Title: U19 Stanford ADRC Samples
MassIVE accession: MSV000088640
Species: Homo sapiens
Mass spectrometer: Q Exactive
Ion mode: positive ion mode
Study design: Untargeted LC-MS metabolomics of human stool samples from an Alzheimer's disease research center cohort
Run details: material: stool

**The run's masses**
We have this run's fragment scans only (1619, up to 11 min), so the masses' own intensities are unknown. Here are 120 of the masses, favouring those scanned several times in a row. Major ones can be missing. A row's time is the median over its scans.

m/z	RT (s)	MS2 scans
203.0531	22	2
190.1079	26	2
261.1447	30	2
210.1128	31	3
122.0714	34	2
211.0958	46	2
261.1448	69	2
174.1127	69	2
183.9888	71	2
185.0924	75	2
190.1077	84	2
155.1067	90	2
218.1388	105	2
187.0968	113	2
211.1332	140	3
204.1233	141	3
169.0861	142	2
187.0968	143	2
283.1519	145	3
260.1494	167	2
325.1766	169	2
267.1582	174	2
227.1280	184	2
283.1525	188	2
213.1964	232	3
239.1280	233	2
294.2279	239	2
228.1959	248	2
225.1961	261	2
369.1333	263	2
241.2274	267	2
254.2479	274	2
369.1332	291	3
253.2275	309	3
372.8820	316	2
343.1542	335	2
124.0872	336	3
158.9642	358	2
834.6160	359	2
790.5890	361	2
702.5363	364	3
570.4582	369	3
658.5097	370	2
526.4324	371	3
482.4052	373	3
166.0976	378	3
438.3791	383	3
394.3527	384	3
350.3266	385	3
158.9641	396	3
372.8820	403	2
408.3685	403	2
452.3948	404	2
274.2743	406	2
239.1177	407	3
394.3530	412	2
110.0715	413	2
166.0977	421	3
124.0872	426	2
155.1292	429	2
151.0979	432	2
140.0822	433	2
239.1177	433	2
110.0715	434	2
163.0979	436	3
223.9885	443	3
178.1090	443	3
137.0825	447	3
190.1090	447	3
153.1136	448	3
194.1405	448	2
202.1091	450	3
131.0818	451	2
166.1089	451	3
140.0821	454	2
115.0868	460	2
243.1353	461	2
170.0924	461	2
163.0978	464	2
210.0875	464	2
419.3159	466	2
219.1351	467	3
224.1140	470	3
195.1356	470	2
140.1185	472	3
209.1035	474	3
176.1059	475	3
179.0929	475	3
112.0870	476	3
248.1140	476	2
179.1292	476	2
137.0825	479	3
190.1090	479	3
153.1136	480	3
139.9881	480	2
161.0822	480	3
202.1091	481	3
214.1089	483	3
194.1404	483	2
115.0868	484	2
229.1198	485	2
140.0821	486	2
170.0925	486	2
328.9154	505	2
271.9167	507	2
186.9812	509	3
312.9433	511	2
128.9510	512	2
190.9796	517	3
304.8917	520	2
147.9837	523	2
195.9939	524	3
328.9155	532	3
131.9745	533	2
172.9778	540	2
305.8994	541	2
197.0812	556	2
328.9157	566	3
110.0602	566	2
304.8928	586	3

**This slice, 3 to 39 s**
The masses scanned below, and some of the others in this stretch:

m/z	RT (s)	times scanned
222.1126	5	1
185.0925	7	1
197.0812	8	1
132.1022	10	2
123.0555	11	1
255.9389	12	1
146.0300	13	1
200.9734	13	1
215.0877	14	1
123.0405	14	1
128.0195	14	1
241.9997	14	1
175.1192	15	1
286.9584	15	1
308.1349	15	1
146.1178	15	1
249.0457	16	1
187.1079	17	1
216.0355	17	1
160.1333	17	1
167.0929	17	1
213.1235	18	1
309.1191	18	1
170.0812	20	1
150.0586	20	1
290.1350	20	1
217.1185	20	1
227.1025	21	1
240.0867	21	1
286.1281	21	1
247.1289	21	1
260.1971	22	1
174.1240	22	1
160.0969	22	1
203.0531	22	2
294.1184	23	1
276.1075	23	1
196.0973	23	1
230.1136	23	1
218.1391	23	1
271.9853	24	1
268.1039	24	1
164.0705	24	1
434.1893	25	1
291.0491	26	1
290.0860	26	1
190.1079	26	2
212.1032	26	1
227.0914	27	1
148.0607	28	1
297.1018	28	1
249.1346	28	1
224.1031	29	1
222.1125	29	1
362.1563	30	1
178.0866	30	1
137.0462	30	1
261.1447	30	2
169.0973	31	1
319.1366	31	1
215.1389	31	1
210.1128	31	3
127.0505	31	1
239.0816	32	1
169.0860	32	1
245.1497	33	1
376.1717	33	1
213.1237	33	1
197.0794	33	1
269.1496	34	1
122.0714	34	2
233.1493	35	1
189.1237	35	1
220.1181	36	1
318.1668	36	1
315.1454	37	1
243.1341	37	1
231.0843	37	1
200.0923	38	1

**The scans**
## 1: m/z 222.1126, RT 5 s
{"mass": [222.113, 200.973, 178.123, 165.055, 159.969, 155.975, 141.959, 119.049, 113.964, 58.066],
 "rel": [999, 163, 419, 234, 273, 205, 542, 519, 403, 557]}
Ion formula C12H16NO3+; adduct and structure open. Confidence 1.00.
Peak formulas, by exact mass:
  222.113: C12H16NO3+ precursor
  178.123: C11H16NO+ (CO2 lost)
  165.055: C9H9O3+ (C3H7N lost)
  119.049: C8H7O+
  58.066: C3H8N+

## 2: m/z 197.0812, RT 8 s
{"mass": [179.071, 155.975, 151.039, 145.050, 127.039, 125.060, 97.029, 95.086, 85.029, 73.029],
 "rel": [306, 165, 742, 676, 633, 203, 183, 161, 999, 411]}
C10H13O4+ fits the precursor's mass; [M+H]+ of C10H12O4. Structure not assigned.
Peak formulas, by exact mass:
  179.071: C10H11O3+ (H2O lost)
  151.039: C8H7O3+ (C2H6O lost)
  145.050: C6H9O4+ (C4H4 lost)
  127.039: C6H7O3+ (C4H6O lost)
  125.060: C7H9O2+ (C3H4O2 lost)
  97.029: C5H5O2+
  95.086: C7H11+
  85.029: C4H5O2+
  73.029: C3H5O2+

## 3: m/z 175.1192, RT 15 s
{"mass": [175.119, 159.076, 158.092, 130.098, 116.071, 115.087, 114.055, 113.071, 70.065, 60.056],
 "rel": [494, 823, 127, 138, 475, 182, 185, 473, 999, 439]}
Arginine, NC(N)=NCCCC(N)C(=O)O; C6H14N4O2, [M+H]+. No standard was run. Confidence 0.92. Likely class: Carboxylic acids and derivatives.
Peak formulas, by exact mass:
  175.119: C6H15N4O2+ precursor
  158.092: C6H12N3O2+ (NH3 lost)
  130.098: C5H12N3O+ (CH3NO lost)
  116.071: C5H10NO2+ (*CCCC(N)C(=O)O)
  115.087: C5H11N2O+ (CH4N2O lost)
  114.055: C5H8NO2+ (CH7N3 lost)
  113.071: C5H9N2O+ (CH6N2O lost)
  70.065: C4H8N+
Candidates for C6H14N4O2 [M+H]+, with the chance of each:
  Arginine, NC(N)=NCCCC(N)C(=O)O 92%
  not listed 8%

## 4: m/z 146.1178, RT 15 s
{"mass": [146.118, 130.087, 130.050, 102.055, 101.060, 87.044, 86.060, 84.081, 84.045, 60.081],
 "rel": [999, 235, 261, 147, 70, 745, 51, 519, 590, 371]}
Ion formula C7H16NO2+; adduct and structure open. Confidence 1.00.
Peak formulas, by exact mass:
  146.118: C7H16NO2+ precursor
  130.087: C6H12NO2+ (CH4 lost)
  102.055: C4H8NO2+ (C3H8 lost)
  101.060: C5H9O2+ (C2H7N lost)
  87.044: C4H7O2+ (C3H9N lost)
  86.060: C4H8NO+ (C3H8O lost)
  84.081: C5H10N+ (C2H6O2 lost)
  84.045: C4H6NO+
  60.081: C3H10N+ (C4H6O2 lost)

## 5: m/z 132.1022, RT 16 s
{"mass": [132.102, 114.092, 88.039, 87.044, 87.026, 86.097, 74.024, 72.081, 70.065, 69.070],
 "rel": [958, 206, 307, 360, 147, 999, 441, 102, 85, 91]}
Likely formula C6H13NO2 ([M+H]+, ion C6H14NO2+). Confidence 0.94.
Peak formulas, by exact mass:
  132.102: C6H14NO2+ precursor
  114.092: C6H12NO+ (H2O lost)
  88.039: C3H6NO2+ (C3H8 lost)
  87.044: C4H7O2+ (C2H7N lost)
  86.097: C5H12N+ (CH2O2 lost)
  74.024: C2H4NO2+ (C4H10 lost)
  72.081: C4H10N+ (C2H4O2 lost)
  70.065: C4H8N+ (C2H6O2 lost)
  69.070: C5H9+ (CH5NO2 lost)
Candidates for C6H13NO2 [M+H]+, with the chance of each:
  Leucine, CC(C)CC(N)C(=O)O 14%
  Isoleucine, CCC(C)C(N)C(=O)O 4%
  not listed 82%

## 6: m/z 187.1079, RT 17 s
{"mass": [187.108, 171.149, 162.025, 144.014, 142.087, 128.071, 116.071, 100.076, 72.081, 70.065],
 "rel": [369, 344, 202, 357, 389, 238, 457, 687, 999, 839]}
Likely formula C8H14N2O3 ([M+H]+, ion C8H15N2O3+). Confidence 1.00.
Peak formulas, by exact mass:
  187.108: C8H15N2O3+ precursor
  142.087: C7H12NO2+ (CH3NO lost)
  128.071: C6H10NO2+ (C2H5NO lost)
  116.071: C5H10NO2+ (C3H5NO lost)
  100.076: C5H10NO+ (C3H5NO2 lost)
  72.081: C4H10N+
  70.065: C4H8N+
Candidates for C8H14N2O3 [M+H]+, with the chance of each:
  Alanyl-proline, CC(N)C(=O)N1CCCC1C(=O)O 17%
  not listed 83%

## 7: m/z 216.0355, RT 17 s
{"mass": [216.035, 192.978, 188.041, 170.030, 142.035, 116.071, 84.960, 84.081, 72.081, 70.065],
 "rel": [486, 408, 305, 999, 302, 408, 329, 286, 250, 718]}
Losses from the precursor: CO to 188.041, CH2O2 to 170.030, C2H2O3 to 142.035.

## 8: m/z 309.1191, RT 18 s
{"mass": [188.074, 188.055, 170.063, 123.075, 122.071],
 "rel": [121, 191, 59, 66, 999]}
Low-mass fragments fit 122.071 C6H8N3+. Formula candidates: C13H17N4O5+, score 0.25.

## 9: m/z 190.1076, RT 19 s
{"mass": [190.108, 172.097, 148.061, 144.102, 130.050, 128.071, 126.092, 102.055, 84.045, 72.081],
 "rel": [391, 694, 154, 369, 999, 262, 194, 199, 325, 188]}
Ion formula C8H16NO4+; adduct and structure open. Confidence 1.00. Likely class: Carboxylic acids and derivatives.
Peak formulas, by exact mass:
  190.108: C8H16NO4+ precursor
  172.097: C8H14NO3+ (H2O lost)
  148.061: C5H10NO4+ (C3H6 lost)
  144.102: C7H14NO2+ (CH2O2 lost)
  130.050: C5H8NO3+ (C3H8O lost)
  128.071: C6H10NO2+ (C2H6O2 lost)
  126.092: C7H12NO+ (CH2O2 + H2O lost)
  102.055: C4H8NO2+ (C4H8O2 lost)
  84.045: C4H6NO+
  72.081: C4H10N+

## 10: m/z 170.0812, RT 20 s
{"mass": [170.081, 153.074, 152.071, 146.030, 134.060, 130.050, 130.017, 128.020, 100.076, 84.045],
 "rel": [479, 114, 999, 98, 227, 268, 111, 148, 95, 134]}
Appears at about the same time as scan 6, and the two masses fit one molecule, C8H14N2O3, as [M+H]+ there and [M+H-NH3]+ here. That would make the ion C8H12NO3+.
Peak formulas, by exact mass:
  170.081: C8H12NO3+ precursor
  152.071: C8H10NO2+ (H2O lost)
  134.060: C8H8NO+ (2 H2O lost)
  130.050: C5H8NO3+ (C3H4 lost)
  100.076: C5H10NO+ (C3H2O2 lost)
  84.045: C4H6NO+ (C4H6O2 lost)
Candidates for C8H11NO3 [M+H]+, with the chance of each:
  pyridoxine, Cc1ncc(CO)c(CO)c1O 26%
  not listed 74%

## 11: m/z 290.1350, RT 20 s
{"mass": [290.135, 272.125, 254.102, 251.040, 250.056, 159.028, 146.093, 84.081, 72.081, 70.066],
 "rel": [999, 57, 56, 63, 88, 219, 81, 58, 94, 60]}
Ion formula C11H20N3O6+; adduct and structure open. Another ion of the same compound would help confirm this. Confidence 0.94.
Peak formulas, by exact mass:
  290.135: C11H20N3O6+ precursor
  272.125: C11H18N3O5+ (H2O lost)
  159.028: C4H5N3O4+•
  146.093: C5H12N3O2+
  84.081: C5H10N+
  72.081: C4H10N+
  70.066: C4H8N+

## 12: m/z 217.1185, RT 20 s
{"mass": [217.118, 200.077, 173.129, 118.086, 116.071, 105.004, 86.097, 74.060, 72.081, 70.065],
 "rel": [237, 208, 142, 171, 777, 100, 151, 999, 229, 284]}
Tentative: H-thr-pro-oh (C9H16N2O4, [M+H]+), CC(O)C(N)C(=O)N1CCCC1C(=O)O, or a close isomer. Belongs to Organic acids and derivatives / Carboxylic acids and derivatives.
Peak formulas, by exact mass:
  217.118: C9H17N2O4+ precursor
  116.071: C5H10NO2+
  86.097: C5H12N+
  74.060: C3H8NO+
  72.081: C4H10N+
  70.065: C4H8N+

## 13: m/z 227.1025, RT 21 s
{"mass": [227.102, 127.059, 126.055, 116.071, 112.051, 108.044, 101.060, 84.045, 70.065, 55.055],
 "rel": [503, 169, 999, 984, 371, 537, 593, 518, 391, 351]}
Likely formula C10H14N2O4 ([M+H]+, ion C10H15N2O4+). Confidence 0.83.
Peak formulas, by exact mass:
  227.102: C10H15N2O4+ precursor
  126.055: C6H8NO2+
  116.071: C5H10NO2+
  108.044: C6H6NO+
  101.060: C5H9O2+
  84.045: C4H6NO+
  70.065: C4H8N+
  55.055: C4H7+

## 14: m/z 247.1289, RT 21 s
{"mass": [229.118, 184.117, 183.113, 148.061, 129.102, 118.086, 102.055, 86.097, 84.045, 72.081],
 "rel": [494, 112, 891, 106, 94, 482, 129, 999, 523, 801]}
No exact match. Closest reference: Pyroglutamylvaline, CC(C)C(NC(=O)C1CCC(=O)N1)C(=O)O ([M+H]+ 229.1183), shifted by +18.0106 (+H2O). Ion formula C10H19N2O5+. The link is tentative.
Peak formulas, by exact mass:
  229.118: C10H17N2O4+ (H2O lost)
  183.113: C9H15N2O2+ (CH2O2 + H2O lost)
  118.086: C5H12NO2+
  102.055: C4H8NO2+
  86.097: C5H12N+
  84.045: C4H6NO+
  72.081: C4H10N+

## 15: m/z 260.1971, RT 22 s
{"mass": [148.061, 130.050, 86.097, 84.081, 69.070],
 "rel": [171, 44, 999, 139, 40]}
Likely formula C12H25N3O3 ([M+H]+, ion C12H26N3O3+). Confidence 0.99. Likely class: Carboxylic acids and derivatives.
Peak formulas, by exact mass:
  130.050: C5H8NO3+
  86.097: C5H12N+
  84.081: C5H10N+
  69.070: C5H9+
Candidates for C12H25N3O3 [M+H]+, with the chance of each:
  isoleucyl-lysine, CCC(C)C(N)C(=O)NC(CCCCN)C(=O)O 17%
  leucyllysine, CC(C)CC(N)C(=O)NC(CCCCN)C(=O)O 10%
  H-Lys-Leu-OH, CC(C)CC(NC(=O)C(N)CCCCN)C(=O)O 4%
  Lysyl-Isoleucine, CCC(C)C(NC(=O)C(N)CCCCN)C(=O)O 4%
  not listed 65%

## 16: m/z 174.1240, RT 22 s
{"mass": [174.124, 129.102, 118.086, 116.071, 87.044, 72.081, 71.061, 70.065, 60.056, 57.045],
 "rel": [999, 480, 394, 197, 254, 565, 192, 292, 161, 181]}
Likely formula C7H15N3O2 ([M+H]+, ion C7H16N3O2+). Confidence 0.80. Likely class: Carboxylic acids and derivatives.
Peak formulas, by exact mass:
  174.124: C7H16N3O2+ precursor
  129.102: C6H13N2O+ (CH3NO lost)
  118.086: C5H12NO2+ (C2H4N2 lost)
  116.071: C5H10NO2+ (C2H6N2 lost)
  87.044: C4H7O2+ (C3H9N3 lost)
  72.081: C4H10N+
  71.061: C3H7N2+
  70.065: C4H8N+
  57.045: C2H5N2+
Candidates for C7H15N3O2 [M+H]+, with the chance of each:
  CN=C(N)NC(C(=O)O)C(C)C (in silico) 5%
  CN=C(NC)NCCCC(=O)O (in silico) 4%
  NIO, CC(=N)NCCCC(N)C(=O)O 4%
  not listed 87%

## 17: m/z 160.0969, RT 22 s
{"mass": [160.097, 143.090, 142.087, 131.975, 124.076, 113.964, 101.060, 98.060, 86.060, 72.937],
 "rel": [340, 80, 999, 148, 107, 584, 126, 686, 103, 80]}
Likely formula C7H13NO3 ([M+H]+, ion C7H14NO3+). Confidence 0.98. Likely class: Pyrrolidines.
Peak formulas, by exact mass:
  160.097: C7H14NO3+ precursor
  142.087: C7H12NO2+ (H2O lost)
  124.076: C7H10NO+ (2 H2O lost)
  101.060: C5H9O2+ (C2H5NO lost)
  98.060: C5H8NO+ (C2H6O2 lost)
  86.060: C4H8NO+ (C3H6O2 lost)
Candidates for C7H13NO3 [M+H]+, with the chance of each:
  1-(2,3-dihydroxypropyl)pyrrolidin-2-one, O=C1CCCN1CC(O)CO (in silico) 17%
  not listed 83%

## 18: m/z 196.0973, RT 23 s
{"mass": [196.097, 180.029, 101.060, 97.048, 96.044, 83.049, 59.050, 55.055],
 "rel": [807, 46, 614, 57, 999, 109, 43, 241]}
Ion formula C10H14NO3+; adduct and structure open. Confidence 0.99.
Peak formulas, by exact mass:
  196.097: C10H14NO3+ precursor
  101.060: C5H9O2+ (C5H5NO lost)
  96.044: C5H6NO+
  83.049: C5H7O+
  59.050: C3H7O+
  55.055: C4H7+
Candidates for C10H13NO3 [M+H]+, with the chance of each:
  5-(4-oxo-1-pyridinyl)pentanoic acid, O=C(O)CCCCn1ccc(=O)cc1 14%
  O=C([O-])CCCC[n+]1cccc(O)c1 (in silico) 3%
  not listed 83%

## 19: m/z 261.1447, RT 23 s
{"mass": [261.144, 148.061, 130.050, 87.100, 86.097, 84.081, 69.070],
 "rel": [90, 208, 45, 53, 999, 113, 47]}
Putatively Leu-Glu (C11H20N2O5, [M+H]+): CC(C)CC(N)C(=O)NC(CCC(=O)O)C(=O)O No standard was run, so an isomer is possible.
Peak formulas, by exact mass:
  261.144: C11H21N2O5+ precursor
  148.061: C5H10NO4+
  130.050: C5H8NO3+
  86.097: C5H12N+
  84.081: C5H10N+
  69.070: C5H9+

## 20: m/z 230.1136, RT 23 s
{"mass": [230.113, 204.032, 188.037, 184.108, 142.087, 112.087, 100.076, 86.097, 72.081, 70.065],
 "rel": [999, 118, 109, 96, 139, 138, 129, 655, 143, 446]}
Likely formula C9H15N3O4 ([M+H]+, ion C9H16N3O4+). Confidence 0.96.
Peak formulas, by exact mass:
  230.113: C9H16N3O4+ precursor
  184.108: C8H14N3O2+ (CH2O2 lost)
  142.087: C7H12NO2+ (C2H4N2O2 lost)
  112.087: C5H10N3+
  100.076: C5H10NO+
  86.097: C5H12N+
  72.081: C4H10N+
  70.065: C4H8N+

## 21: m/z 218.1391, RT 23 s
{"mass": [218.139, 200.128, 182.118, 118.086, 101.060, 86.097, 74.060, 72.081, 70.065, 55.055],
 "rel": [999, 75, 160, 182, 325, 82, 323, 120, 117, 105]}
Ion formula C10H20NO4+; adduct and structure open. Confidence 1.00.
Peak formulas, by exact mass:
  218.139: C10H20NO4+ precursor
  200.128: C10H18NO3+ (H2O lost)
  182.118: C10H16NO2+ (2 H2O lost)
  118.086: C5H12NO2+
  101.060: C5H9O2+
  86.097: C5H12N+
  74.060: C3H8NO+
  72.081: C4H10N+
  70.065: C4H8N+
  55.055: C4H7+

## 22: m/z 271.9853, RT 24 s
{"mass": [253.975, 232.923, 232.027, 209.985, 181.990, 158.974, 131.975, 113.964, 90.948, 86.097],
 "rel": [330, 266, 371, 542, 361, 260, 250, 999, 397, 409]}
Losses from the precursor: H2O to 253.975.

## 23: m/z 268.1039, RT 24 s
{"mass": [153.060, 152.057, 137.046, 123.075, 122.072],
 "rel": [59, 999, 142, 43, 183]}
Likely formula C10H13N5O4 ([M+H]+, ion C10H14N5O4+). Confidence 0.93. Likely class: Purine nucleosides.
Peak formulas, by exact mass:
  152.057: C5H6N5O+
  137.046: C5H5N4O+
  122.072: C6H8N3+
Candidates for C10H13N5O4 [M+H]+, with the chance of each:
  2'-Deoxyguanosine, N=c1nc(O)c2ncn(C3CC(O)C(CO)O3)c2[nH]1 14%
  not listed 86%

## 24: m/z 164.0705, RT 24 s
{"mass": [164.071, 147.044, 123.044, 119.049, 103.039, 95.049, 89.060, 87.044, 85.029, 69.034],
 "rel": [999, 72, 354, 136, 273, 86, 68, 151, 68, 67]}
Ion formula C9H10NO2+; adduct and structure open. Confidence 1.00.
Peak formulas, by exact mass:
  164.071: C9H10NO2+ precursor
  147.044: C9H7O2+ (NH3 lost)
  123.044: C7H7O2+ (C2H3N lost)
  119.049: C8H7O+ (CH3NO lost)
  95.049: C6H7O+ (C3H3NO lost)
  87.044: C4H7O2+ (C5H3N lost)
  85.029: C4H5O2+ (C5H5N lost)
  69.034: C4H5O+ (C5H5NO lost)

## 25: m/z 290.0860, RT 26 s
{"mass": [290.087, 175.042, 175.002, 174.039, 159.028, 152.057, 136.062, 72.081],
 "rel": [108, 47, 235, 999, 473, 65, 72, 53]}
Comes out with scan 23, and the two masses fit one molecule, C10H13N5O4, as [M+H]+ there and [M+Na]+ here. That would make the ion C10H13N5NaO4+.
Peak formulas, by exact mass:
  290.087: C10H13N5NaO4+ precursor
  174.039: C5H5N5NaO+
  159.028: C5H4N4NaO+
  152.057: C5H6N5O+
  136.062: C5H6N5+
  72.081: C4H10N+

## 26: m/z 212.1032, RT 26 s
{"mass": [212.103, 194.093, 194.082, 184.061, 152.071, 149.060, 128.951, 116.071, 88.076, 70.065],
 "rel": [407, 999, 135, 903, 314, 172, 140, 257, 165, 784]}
Likely formula C9H13N3O3 ([M+H]+, ion C9H14N3O3+). Confidence 0.72.
Peak formulas, by exact mass:
  212.103: C9H14N3O3+ precursor
  194.093: C9H12N3O2+ (H2O lost)
  152.071: C8H10NO2+ (CH4N2O lost)
  116.071: C5H10NO2+ (C4H4N2O lost)
  88.076: C4H10NO+
  70.065: C4H8N+

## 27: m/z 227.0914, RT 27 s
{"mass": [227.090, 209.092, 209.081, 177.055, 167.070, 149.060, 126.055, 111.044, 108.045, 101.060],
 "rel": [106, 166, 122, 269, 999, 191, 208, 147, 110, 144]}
Likely formula C11H14O5 ([M+H]+, ion C11H15O5+). Confidence 0.93.
Peak formulas, by exact mass:
  227.090: C11H15O5+ precursor
  209.081: C11H13O4+ (H2O lost)
  177.055: C10H9O3+
  167.070: C9H11O3+ (C2H4O2 lost)
  149.060: C9H9O2+ (C2H6O3 lost)
  111.044: C6H7O2+
  101.060: C5H9O2+

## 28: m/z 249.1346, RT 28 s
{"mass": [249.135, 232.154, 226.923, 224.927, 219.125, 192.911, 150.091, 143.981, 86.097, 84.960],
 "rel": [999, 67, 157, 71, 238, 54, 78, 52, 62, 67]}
Losses from the precursor: CH2O to 219.125. Low-mass fragments fit 150.091 C9H12NO+, 86.097 C5H12N+.

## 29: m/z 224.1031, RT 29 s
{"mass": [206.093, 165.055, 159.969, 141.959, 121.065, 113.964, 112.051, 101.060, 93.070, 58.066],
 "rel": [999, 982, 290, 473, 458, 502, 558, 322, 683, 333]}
Likely formula C10H13N3O3 ([M+H]+, ion C10H14N3O3+). Confidence 0.82.
Peak formulas, by exact mass:
  206.093: C10H12N3O2+ (H2O lost)
  165.055: C9H9O3+ (CH5N3 lost)
  121.065: C8H9O+
  112.051: C4H6N3O+
  101.060: C5H9O2+
  93.070: C7H9+
  58.066: C3H8N+

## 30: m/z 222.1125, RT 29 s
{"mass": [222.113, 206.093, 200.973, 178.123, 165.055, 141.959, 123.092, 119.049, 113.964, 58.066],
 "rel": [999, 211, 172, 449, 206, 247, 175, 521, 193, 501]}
Ion formula C12H16NO3+; adduct and structure open. Confidence 1.00.
Peak formulas, by exact mass:
  222.113: C12H16NO3+ precursor
  178.123: C11H16NO+ (CO2 lost)
  165.055: C9H9O3+ (C3H7N lost)
  119.049: C8H7O+
  58.066: C3H8N+

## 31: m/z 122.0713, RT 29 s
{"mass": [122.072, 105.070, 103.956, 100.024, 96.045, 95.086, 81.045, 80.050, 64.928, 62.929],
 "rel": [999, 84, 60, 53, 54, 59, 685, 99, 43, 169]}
Ion formula C6H8N3+; adduct and structure open. Confidence 1.00.
Peak formulas, by exact mass:
  122.072: C6H8N3+ precursor
  81.045: C4H5N2+ (C2H3N lost)
  80.050: C5H6N+ (CH2N2 lost)

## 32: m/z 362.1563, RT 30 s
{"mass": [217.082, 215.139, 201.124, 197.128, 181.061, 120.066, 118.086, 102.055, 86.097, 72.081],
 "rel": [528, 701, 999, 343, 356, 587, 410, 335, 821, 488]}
Likely formula C14H23N3O8 ([M+H]+, ion C14H24N3O8+). Confidence 0.98.
Peak formulas, by exact mass:
  217.082: C8H13N2O5+
  215.139: C10H19N2O3+
  201.124: C9H17N2O3+
  197.128: C10H17N2O2+
  181.061: C8H9N2O3+
  120.066: C4H10NO3+
  118.086: C5H12NO2+
  102.055: C4H8NO2+
  86.097: C5H12N+
  72.081: C4H10N+

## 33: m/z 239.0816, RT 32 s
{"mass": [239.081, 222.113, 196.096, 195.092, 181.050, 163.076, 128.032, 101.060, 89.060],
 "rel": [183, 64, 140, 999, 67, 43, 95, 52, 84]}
Likely formula C14H10N2O2 ([M+H]+, ion C14H11N2O2+). Confidence 0.81.
Peak formulas, by exact mass:
  239.081: C14H11N2O2+ precursor
  195.092: C13H11N2+ (CO2 lost)

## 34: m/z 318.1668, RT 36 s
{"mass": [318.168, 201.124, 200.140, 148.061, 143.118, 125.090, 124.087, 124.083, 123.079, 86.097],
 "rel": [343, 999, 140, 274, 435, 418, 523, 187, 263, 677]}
Likely formula C13H23N3O6 ([M+H]+, ion C13H24N3O6+). This scan alone may not settle the call. Confidence 0.74.
Peak formulas, by exact mass:
  318.168: C13H24N3O6+ precursor
  201.124: C9H17N2O3+
  200.140: C9H18N3O2+
  148.061: C5H10NO4+
  143.118: C7H15N2O+
  124.087: C6H10N3+
  123.079: C6H9N3+•
  86.097: C5H12N+

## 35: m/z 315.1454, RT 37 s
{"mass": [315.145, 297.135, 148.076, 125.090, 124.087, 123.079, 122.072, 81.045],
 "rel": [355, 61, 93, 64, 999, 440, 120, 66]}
Likely formula C16H18N4O3 ([M+H]+, ion C16H19N4O3+). Confidence 0.73.
Peak formulas, by exact mass:
  315.145: C16H19N4O3+ precursor
  297.135: C16H17N4O2+ (H2O lost)
  148.076: C9H10NO+
  124.087: C6H10N3+
  123.079: C6H9N3+•
  122.072: C6H8N3+
  81.045: C4H5N2+

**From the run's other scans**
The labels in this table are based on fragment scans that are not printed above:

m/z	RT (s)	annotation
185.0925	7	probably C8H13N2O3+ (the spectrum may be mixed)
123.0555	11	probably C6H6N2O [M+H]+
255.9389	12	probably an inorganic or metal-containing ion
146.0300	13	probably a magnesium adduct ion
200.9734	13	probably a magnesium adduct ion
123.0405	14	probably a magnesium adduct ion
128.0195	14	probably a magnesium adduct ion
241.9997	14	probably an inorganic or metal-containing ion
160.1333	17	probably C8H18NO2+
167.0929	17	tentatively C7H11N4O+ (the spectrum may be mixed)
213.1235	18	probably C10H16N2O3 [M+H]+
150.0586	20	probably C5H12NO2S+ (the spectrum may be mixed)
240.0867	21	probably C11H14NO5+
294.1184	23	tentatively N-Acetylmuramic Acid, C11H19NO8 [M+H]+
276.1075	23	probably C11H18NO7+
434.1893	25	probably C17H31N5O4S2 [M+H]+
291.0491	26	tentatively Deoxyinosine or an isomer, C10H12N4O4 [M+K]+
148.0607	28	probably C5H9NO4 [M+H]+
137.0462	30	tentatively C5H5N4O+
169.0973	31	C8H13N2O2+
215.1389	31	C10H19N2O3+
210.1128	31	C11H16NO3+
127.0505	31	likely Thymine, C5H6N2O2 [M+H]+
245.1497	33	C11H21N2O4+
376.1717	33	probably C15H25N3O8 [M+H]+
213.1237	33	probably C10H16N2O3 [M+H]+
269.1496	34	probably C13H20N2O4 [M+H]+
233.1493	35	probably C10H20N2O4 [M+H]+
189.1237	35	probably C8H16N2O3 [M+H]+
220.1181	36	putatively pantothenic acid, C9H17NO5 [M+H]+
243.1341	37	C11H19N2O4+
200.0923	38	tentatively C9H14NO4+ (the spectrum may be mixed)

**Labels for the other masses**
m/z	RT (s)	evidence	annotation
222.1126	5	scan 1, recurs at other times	C12H16NO3+ (perhaps background, or a peak's tail)
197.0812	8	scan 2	probably C10H12O4 [M+H]+
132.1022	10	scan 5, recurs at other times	probably C6H13NO2 [M+H]+ (perhaps background, or a peak's tail)
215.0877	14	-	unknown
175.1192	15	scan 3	Arginine, C6H14N4O2 [M+H]+
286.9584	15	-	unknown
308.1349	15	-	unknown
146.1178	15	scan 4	C7H16NO2+
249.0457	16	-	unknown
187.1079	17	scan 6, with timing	probably [M+NH4]+ of the molecule that gives 170.0812 (C8H11NO3)
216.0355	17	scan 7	unknown
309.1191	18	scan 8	unknown
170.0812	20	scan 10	probably C8H11NO3 [M+H]+
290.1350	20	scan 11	probably C11H20N3O6+
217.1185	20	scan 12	tentatively H-thr-pro-oh or an isomer, C9H16N2O4 [M+H]+
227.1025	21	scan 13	probably C10H14N2O4 [M+H]+
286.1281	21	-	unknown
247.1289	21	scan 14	C10H19N2O5+
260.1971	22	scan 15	probably C12H25N3O3 [M+H]+
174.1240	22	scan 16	probably C7H15N3O2 [M+H]+
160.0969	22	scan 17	probably C7H13NO3 [M+H]+
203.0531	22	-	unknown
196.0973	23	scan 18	C10H14NO3+
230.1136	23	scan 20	probably C9H15N3O4 [M+H]+
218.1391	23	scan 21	C10H20NO4+
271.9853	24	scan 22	unknown
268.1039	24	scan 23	probably C10H13N5O4 [M+H]+
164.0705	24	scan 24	C9H10NO2+
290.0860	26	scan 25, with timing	probably [M+Na]+ of the molecule that gives 268.1039 (C10H13N5O4)
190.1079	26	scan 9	C8H16NO4+
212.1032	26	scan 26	probably C9H13N3O3 [M+H]+
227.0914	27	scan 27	probably C11H14O5 [M+H]+
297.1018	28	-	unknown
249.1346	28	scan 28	unknown
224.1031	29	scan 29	probably C10H13N3O3 [M+H]+
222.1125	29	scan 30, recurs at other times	C12H16NO3+ (perhaps background, or a peak's tail)
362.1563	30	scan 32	probably C14H23N3O8 [M+H]+
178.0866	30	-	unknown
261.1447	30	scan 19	putatively Leu-Glu or an isomer, C11H20N2O5 [M+H]+
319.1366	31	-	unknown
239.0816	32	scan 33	probably C14H10N2O2 [M+H]+
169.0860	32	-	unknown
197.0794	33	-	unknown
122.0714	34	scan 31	C6H8N3+
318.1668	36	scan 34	probably C13H23N3O6 [M+H]+
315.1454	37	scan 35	probably C16H18N4O3 [M+H]+
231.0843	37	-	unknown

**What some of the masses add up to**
- At 20 s, 2 masses probably come from one molecule, C8H11NO3: 170.0812 [M+H]+ and 187.1079 [M+NH4]+.
- At 24 s, 2 masses probably come from one molecule, C10H13N5O4: 268.1039 [M+H]+ and 290.0860 [M+Na]+.